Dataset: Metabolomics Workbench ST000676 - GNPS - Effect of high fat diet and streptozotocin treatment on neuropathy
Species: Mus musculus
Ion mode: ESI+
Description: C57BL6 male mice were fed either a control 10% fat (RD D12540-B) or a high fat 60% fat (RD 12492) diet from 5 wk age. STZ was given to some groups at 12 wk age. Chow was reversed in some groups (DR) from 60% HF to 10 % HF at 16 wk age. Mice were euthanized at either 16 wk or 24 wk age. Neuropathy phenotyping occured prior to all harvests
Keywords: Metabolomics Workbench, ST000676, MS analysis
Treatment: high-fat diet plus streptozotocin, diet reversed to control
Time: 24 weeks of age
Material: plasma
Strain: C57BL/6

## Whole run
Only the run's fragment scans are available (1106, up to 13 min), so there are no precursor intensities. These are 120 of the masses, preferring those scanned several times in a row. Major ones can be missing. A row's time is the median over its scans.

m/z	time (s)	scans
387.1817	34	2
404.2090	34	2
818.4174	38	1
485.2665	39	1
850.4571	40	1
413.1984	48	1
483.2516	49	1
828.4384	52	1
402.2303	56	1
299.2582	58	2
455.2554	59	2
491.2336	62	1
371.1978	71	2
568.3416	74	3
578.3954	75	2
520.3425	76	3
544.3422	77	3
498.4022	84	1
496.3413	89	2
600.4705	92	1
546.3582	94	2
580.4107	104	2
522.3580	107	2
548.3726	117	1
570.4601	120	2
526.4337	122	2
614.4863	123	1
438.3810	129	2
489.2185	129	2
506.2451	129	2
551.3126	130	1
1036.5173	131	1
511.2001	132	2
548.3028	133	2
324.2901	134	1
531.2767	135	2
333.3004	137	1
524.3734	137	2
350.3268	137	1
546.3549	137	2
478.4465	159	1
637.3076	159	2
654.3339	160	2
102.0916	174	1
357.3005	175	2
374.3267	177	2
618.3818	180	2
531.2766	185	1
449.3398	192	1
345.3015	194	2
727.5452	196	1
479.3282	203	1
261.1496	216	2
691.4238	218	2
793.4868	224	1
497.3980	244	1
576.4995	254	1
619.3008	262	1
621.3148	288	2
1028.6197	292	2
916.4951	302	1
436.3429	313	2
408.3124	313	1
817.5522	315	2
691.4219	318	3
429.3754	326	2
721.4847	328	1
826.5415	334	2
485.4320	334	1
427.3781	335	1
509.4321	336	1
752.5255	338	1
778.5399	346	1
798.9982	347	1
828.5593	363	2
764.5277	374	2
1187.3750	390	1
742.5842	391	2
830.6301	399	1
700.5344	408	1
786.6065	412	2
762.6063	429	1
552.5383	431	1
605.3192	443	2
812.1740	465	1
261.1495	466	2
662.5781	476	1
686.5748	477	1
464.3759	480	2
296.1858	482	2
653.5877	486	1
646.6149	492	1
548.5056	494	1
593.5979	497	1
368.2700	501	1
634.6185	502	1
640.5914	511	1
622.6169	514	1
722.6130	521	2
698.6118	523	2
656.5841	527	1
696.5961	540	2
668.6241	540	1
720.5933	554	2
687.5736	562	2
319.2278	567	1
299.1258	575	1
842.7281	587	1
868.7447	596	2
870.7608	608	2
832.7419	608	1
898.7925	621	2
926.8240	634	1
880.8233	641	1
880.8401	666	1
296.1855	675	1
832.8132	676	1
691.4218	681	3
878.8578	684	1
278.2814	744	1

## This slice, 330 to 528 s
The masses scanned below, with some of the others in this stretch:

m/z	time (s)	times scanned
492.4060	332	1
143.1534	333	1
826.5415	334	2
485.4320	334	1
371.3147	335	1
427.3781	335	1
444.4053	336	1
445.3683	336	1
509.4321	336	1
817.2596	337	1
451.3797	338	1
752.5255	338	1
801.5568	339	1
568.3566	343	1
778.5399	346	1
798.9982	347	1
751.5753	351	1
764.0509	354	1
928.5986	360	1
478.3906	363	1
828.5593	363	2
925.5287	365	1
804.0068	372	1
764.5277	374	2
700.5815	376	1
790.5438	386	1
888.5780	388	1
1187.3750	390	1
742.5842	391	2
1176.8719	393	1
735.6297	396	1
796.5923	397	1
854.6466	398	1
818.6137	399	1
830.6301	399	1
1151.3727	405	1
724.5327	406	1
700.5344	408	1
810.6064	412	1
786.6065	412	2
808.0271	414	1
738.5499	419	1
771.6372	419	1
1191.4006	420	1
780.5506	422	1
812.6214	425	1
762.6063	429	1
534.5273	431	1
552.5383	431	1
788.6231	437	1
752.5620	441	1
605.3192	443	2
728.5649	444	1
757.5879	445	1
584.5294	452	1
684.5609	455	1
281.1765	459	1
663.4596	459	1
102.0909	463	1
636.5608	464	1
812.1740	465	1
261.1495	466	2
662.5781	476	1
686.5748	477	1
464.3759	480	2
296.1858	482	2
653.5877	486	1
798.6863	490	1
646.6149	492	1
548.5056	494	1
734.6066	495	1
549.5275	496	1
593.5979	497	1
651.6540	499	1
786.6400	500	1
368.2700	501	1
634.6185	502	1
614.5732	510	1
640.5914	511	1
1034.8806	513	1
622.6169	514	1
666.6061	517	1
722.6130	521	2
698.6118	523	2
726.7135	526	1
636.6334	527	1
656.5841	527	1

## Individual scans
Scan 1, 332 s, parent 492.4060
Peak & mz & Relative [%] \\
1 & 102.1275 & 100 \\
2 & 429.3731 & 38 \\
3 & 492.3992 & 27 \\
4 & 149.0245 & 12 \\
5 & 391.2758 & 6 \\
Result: Ion formula probably C30H54NO4+. This scan alone may not settle the call. (p = 0.79)

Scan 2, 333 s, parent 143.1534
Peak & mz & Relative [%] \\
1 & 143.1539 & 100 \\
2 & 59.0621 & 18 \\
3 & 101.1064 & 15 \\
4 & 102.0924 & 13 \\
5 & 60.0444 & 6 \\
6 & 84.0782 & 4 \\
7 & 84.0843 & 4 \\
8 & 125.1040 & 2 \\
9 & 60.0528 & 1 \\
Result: Precursor loses C3H6 to 101.1064, C3H9N to 84.0782. Small ions: 101.1064 C5H13N2+.

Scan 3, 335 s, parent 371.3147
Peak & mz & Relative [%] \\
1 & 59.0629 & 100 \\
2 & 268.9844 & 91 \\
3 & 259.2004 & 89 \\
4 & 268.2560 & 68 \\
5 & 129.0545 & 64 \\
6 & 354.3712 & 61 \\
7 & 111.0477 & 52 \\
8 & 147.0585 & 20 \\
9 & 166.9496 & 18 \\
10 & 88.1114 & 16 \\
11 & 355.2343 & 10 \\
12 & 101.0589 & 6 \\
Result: Ion formula probably C22H43O4+. This scan alone may not settle the call.

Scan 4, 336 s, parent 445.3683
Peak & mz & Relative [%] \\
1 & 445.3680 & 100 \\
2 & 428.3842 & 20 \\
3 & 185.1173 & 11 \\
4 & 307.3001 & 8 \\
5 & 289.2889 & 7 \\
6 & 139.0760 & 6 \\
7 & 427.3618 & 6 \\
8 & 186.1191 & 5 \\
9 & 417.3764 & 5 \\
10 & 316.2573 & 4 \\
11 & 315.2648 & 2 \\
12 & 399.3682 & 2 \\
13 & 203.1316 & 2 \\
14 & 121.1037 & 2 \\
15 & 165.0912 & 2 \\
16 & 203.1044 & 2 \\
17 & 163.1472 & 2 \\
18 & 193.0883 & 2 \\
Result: Ion formula probably C29H49O3+. This scan alone may not settle the call.

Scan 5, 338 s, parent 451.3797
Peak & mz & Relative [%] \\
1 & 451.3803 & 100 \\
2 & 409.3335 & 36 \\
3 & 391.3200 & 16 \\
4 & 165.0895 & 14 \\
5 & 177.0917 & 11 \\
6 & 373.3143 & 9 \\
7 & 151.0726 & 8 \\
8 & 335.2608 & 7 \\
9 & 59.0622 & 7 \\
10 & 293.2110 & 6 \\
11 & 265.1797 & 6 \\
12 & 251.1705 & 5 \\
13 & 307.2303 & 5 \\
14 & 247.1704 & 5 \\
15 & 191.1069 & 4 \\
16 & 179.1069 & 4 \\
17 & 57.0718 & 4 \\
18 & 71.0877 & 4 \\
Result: Candidate ion formulas, none certain: C28H51O4+, score 0.62. If right, neutral C28H50O4, [M+H]+.

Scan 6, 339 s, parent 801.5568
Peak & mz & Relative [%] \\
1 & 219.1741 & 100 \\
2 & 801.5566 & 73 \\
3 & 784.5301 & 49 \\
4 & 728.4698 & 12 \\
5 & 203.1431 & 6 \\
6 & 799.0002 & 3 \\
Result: [M+NH4]+ of C48H69N3O6; best candidate, uncertain: Irganox 3114, CC(C)(C)c1cc(Cn2c(=O)n(Cc3cc(C(C)(C)C)c(O)c(C(C)(C)C)c3)c(=O)n(Cc3cc(C(C)(C)C)c(O)c(C(C)(C)C)c3)c2=O)cc(C(C)(C)C)c1O. (p = 0.66).
Ranked candidates for C48H69N3O6 [M+NH4]+: Irganox 3114, CC(C)(C)c1cc(Cn2c(=O)n(Cc3cc(C(C)(C)C)c(O)c(C(C)(C)C)c3)c(=O)n(Cc3cc(C(C)(C)C)c(O)c(C(C)(C)C)c3)c2=O)cc(C(C)(C)C)c1O (0.66) | something else (0.34)

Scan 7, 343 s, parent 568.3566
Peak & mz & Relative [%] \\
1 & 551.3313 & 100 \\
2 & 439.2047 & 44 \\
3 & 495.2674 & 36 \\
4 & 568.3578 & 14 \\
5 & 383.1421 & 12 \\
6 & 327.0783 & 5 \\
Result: Ion C34H51NO4P+, likely [M+NH4]+ of C34H47O4P; structure open. (p = 0.90).
Ranked candidates for C34H47O4P [M+NH4]+: bis(2,4-ditert-butylphenyl) phenyl phosphate, CC(C)(C)c1ccc(OP(=O)(Oc2ccccc2)Oc2ccc(C(C)(C)C)cc2C(C)(C)C)c(C(C)(C)C)c1 (0.22) | CC(C)(C)c1ccc(OP(=O)(Oc2ccc(C(C)(C)C)cc2)Oc2ccc(C(C)(C)C)cc2C(C)(C)C)cc1 (in silico) (0.12) | something else (0.66)

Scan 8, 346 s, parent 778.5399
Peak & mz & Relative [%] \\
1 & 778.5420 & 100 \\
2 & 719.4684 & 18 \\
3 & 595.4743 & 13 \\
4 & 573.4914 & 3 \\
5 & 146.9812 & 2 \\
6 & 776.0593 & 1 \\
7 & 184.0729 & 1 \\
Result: Ion formula probably C42H78NNaO8P+.

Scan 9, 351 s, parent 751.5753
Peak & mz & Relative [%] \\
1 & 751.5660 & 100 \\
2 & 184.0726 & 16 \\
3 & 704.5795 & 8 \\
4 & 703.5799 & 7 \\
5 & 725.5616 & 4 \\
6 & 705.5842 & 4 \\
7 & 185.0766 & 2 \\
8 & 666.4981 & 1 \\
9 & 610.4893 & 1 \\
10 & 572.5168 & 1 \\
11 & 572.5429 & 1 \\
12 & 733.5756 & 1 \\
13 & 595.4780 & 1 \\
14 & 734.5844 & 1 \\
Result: Ion formula probably C41H81N2NaO6P+. This scan alone may not settle the call. (p = 0.60)

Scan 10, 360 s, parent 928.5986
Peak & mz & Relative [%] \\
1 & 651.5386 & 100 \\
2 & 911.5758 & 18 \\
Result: Likely the lipid PI 40:6 (C49H83O13P, [M+NH4]+). (p = 0.82)

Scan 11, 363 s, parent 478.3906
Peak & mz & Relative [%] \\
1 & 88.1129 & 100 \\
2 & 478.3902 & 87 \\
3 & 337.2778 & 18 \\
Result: Ion formula probably C29H52NO4+. (p = 0.89)

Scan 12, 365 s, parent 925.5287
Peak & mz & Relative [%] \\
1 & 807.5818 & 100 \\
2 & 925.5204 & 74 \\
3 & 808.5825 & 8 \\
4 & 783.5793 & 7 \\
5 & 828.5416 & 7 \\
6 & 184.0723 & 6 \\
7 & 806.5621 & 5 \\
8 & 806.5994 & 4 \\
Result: Ion formula C47H83KO13P+; adduct and structure open. Another ion of the same compound would help confirm this.

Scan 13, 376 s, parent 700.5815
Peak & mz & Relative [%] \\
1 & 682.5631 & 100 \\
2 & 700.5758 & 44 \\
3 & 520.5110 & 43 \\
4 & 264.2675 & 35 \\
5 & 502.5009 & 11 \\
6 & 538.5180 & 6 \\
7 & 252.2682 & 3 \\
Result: Precursor loses H2O to 682.5631, C6H12O6 to 520.5110. Candidate ion formulas, none certain: C40H78NO8+, score 0.20.

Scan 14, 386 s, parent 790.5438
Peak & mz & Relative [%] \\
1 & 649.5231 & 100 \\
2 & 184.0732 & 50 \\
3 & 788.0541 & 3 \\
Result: Precursor loses C2H8NO4P to 649.5231. Ion formula probably C45H77NO8P+. (p = 0.83) Likely class: Glycerophospholipids.

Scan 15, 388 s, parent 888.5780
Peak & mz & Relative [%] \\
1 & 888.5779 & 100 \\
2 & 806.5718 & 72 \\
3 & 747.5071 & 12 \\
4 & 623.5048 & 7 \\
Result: Ion formula C48H84NNaO10P+; adduct and structure open. Another ion of the same compound would help confirm this.

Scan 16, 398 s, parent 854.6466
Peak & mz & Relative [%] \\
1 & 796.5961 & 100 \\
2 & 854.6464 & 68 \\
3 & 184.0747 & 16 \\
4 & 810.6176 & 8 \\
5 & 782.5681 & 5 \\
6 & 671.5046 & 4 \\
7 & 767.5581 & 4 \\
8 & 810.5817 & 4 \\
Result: Ion formula probably C52H88NO8+. Another ion of the same compound would help confirm this.

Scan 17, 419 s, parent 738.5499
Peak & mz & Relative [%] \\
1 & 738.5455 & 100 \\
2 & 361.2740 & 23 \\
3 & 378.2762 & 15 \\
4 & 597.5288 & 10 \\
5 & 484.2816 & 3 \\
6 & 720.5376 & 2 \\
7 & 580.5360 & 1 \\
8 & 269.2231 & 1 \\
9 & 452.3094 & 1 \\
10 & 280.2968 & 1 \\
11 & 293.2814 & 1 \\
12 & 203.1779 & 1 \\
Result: Ion C42H77NO7P+, likely [M+H]+ of C42H76NO7P; structure open. (p = 0.99)

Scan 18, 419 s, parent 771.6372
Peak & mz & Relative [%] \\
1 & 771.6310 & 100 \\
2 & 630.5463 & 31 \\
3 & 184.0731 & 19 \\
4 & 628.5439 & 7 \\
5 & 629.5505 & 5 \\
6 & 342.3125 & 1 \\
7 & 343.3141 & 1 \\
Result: Level 3: SM 39:2;O2 | C44H87N2O6P | [M+H]+.

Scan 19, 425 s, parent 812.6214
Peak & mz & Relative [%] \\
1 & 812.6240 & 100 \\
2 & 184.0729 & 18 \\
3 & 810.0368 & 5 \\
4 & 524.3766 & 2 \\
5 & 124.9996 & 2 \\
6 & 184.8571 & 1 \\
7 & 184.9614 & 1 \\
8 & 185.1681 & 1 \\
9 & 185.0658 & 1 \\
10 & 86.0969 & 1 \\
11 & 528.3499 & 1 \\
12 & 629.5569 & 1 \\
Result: [M+H]+ of PC 38:3, C46H86NO8P (rule-based lipid annotation).

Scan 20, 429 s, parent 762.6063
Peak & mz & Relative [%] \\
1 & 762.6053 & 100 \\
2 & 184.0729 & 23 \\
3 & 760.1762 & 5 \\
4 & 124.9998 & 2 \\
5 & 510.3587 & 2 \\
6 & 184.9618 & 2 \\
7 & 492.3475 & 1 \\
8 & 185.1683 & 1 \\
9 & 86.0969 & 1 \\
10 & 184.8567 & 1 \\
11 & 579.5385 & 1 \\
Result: Lipid: PC 34:0 (C42H84NO8P, [M+H]+).

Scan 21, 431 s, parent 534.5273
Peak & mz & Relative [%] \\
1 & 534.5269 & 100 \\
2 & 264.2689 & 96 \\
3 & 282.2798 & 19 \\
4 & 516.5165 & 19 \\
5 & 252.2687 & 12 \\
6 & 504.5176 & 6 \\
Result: Ion formula C35H68NO2+; adduct and structure open. (p = 1.00) Likely class: Sphingolipids.

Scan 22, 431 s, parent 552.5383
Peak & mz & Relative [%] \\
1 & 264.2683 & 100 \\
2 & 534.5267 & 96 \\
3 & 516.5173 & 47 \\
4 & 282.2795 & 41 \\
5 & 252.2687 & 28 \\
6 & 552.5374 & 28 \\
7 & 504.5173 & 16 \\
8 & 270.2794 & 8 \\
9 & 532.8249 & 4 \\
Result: Lipid: Cer 18:1;O2/17:0 (C35H69NO3, [M+H]+).

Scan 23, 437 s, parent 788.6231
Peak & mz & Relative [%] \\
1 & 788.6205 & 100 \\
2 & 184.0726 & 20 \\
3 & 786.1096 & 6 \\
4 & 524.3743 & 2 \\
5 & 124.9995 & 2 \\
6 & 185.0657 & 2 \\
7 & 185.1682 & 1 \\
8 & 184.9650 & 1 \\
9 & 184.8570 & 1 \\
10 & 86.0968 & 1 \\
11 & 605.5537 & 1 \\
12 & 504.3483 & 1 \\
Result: PC 36:1, C44H86NO8P, [M+H]+; phosphatidylcholine by its class-specific fragments.

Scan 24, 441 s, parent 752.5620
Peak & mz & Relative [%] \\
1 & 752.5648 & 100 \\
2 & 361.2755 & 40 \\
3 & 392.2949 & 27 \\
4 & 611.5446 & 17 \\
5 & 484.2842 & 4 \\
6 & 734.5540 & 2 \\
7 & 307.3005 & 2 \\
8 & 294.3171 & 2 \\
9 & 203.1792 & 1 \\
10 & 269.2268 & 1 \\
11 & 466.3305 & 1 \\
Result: Lipid PE O-38:5 (C43H78NO7P, [M+H]+); chains and positions are not fixed. (p = 0.99)

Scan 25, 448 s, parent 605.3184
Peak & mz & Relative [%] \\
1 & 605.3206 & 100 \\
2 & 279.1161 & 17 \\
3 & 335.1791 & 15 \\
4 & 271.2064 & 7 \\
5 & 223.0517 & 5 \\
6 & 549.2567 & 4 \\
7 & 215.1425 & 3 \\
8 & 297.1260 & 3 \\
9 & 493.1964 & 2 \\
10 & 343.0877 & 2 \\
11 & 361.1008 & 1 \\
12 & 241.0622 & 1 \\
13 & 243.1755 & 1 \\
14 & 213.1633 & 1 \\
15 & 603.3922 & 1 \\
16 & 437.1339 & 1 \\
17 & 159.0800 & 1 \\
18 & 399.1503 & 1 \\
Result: Tentative: Bis (2,4-di-tert-butylphenyl) pentaerythritol diphosphite (C33H50O6P2, [M+H]+), CC(C)(C)c1ccc(OP2OCC3(CO2)COP(Oc2ccc(C(C)(C)C)cc2C(C)(C)C)OC3)c(C(C)(C)C)c1, or a close isomer.

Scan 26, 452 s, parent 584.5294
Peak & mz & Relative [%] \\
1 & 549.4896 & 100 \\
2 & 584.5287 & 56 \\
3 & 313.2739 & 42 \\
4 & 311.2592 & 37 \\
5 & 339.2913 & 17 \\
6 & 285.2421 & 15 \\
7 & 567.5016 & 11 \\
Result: [M+NH4]+ of DG 32:1, C35H66O5 (rule-based lipid annotation).

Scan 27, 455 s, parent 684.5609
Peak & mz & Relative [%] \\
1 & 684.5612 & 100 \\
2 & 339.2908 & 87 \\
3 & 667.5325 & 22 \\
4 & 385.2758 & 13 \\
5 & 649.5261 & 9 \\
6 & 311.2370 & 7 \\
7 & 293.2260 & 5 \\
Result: Ion C43H74NO5+, likely [M+NH4]+ of C43H70O5; structure open. (p = 1.00)

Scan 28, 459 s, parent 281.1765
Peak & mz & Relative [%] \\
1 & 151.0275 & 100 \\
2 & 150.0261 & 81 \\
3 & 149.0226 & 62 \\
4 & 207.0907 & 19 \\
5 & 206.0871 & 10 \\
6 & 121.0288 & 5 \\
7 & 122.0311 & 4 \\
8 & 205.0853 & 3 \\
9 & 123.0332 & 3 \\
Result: Ion formula probably C16H25O4+. This spectrum alone may not be enough to confirm it. Some main peaks are unassigned, so the spectrum may be mixed.

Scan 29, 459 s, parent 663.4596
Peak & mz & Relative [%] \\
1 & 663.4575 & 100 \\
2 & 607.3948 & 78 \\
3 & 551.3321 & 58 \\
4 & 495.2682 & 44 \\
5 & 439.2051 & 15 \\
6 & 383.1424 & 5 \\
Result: [M+H]+ of Tris(2,4-di-tert-butylphenyl)phosphate (C42H63O4P); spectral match. CC(C)(C)c1ccc(OP(=O)(Oc2ccc(C(C)(C)C)cc2C(C)(C)C)Oc2ccc(C(C)(C)C)cc2C(C)(C)C)c(C(C)(C)C)c1

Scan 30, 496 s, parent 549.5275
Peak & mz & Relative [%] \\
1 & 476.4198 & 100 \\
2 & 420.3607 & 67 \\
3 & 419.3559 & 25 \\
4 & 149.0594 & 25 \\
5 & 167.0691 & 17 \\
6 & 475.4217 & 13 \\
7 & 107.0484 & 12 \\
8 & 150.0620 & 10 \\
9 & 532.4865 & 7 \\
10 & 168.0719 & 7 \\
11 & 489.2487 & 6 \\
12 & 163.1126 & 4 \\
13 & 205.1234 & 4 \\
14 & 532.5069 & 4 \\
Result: Candidate ion formulas, none certain: C36H69O3+, score 0.56.

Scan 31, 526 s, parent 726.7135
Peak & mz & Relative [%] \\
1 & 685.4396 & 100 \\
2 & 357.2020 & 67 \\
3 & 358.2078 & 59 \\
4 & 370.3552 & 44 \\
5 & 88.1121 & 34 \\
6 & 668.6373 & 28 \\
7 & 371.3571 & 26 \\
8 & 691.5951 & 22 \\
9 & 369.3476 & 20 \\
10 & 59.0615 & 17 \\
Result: Small ions: 88.1121 C5H14N+, 59.0615 C2H7N2+.

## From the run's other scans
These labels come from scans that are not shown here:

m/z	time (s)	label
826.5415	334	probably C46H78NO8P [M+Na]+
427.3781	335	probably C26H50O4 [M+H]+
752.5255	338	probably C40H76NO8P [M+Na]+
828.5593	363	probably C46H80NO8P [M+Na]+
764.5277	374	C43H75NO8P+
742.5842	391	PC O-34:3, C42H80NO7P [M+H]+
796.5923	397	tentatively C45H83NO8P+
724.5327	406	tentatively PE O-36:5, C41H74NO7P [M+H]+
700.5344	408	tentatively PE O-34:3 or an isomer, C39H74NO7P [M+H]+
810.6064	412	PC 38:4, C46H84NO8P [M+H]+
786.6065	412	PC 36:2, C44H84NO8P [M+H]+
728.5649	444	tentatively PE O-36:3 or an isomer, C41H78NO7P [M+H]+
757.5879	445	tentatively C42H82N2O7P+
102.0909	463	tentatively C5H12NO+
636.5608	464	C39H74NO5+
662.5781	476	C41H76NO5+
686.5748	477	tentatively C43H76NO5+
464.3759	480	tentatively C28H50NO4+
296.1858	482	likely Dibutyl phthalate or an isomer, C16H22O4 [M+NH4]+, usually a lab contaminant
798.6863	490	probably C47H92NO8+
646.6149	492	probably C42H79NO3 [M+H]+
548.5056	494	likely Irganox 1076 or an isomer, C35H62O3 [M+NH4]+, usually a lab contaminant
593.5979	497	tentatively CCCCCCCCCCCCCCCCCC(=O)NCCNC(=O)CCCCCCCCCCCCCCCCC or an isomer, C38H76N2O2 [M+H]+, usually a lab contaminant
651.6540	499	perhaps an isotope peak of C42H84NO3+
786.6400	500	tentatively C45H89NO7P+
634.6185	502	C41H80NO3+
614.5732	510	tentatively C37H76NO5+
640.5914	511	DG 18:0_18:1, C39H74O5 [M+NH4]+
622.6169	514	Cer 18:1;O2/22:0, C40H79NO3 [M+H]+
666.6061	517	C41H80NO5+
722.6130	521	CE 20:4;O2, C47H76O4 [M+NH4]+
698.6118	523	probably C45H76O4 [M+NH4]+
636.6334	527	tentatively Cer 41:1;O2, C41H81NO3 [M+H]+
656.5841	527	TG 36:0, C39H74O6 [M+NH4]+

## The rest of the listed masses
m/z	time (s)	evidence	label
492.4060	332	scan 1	tentatively C30H54NO4+
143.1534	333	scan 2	not assigned
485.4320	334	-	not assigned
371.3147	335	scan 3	tentatively C22H43O4+
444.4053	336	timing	probably [M+NH4]+ of the molecule that gives 427.3781 (C26H50O4)
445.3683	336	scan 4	tentatively C29H49O3+
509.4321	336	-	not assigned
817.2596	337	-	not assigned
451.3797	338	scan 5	not assigned
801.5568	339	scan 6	tentatively Irganox 3114, C48H69N3O6 [M+NH4]+, usually a lab contaminant
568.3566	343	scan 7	probably C34H47O4P [M+NH4]+
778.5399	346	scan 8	tentatively C42H78NNaO8P+
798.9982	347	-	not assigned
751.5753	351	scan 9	tentatively C41H81N2NaO6P+
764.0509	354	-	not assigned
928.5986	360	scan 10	likely PI 40:6, C49H83O13P [M+NH4]+
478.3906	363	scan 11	tentatively C29H52NO4+
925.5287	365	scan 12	probably C47H83KO13P+
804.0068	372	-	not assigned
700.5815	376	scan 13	not assigned
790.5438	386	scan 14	tentatively C45H77NO8P+
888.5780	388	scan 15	probably C48H84NNaO10P+
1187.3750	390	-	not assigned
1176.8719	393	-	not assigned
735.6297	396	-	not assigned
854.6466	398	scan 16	tentatively C52H88NO8+
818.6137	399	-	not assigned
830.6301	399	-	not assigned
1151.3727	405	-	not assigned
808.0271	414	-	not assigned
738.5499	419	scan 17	probably C42H76NO7P [M+H]+
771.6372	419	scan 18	SM 39:2;O2, C44H87N2O6P [M+H]+
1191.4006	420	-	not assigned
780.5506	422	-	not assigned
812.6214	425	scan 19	PC 38:3, C46H86NO8P [M+H]+
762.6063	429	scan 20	PC 34:0, C42H84NO8P [M+H]+
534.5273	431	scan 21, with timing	probably [M+H-H2O]+ of the molecule that gives 552.5383 (Cer 18:1;O2/17:0)
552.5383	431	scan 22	Cer 18:1;O2/17:0, C35H69NO3 [M+H]+
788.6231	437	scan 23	PC 36:1, C44H86NO8P [M+H]+
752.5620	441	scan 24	PE O-38:5, C43H78NO7P [M+H]+
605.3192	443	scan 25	tentatively Bis (2,4-di-tert-butylphenyl) pentaerythritol diphosphite or an isomer, C33H50O6P2 [M+H]+, usually a lab contaminant
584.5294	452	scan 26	DG 32:1, C35H66O5 [M+NH4]+
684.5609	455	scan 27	probably C43H70O5 [M+NH4]+
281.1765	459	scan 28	tentatively C16H25O4+ (the spectrum may be mixed)
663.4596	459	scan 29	putatively Tris(2,4-di-tert-butylphenyl)phosphate, C42H63O4P [M+H]+, usually a lab contaminant
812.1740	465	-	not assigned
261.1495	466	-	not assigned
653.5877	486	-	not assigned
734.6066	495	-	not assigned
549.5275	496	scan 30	not assigned
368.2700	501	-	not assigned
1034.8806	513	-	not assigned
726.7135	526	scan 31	not assigned

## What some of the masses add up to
- At 335 s, 2 masses probably come from one molecule, C26H50O4: 427.3781 [M+H]+ and 444.4053 [M+NH4]+.
- At 431 s, 2 masses probably come from one molecule, Cer 18:1;O2/17:0 (C35H69NO3): 552.5383 [M+H]+ and 534.5273 [M+H-H2O]+.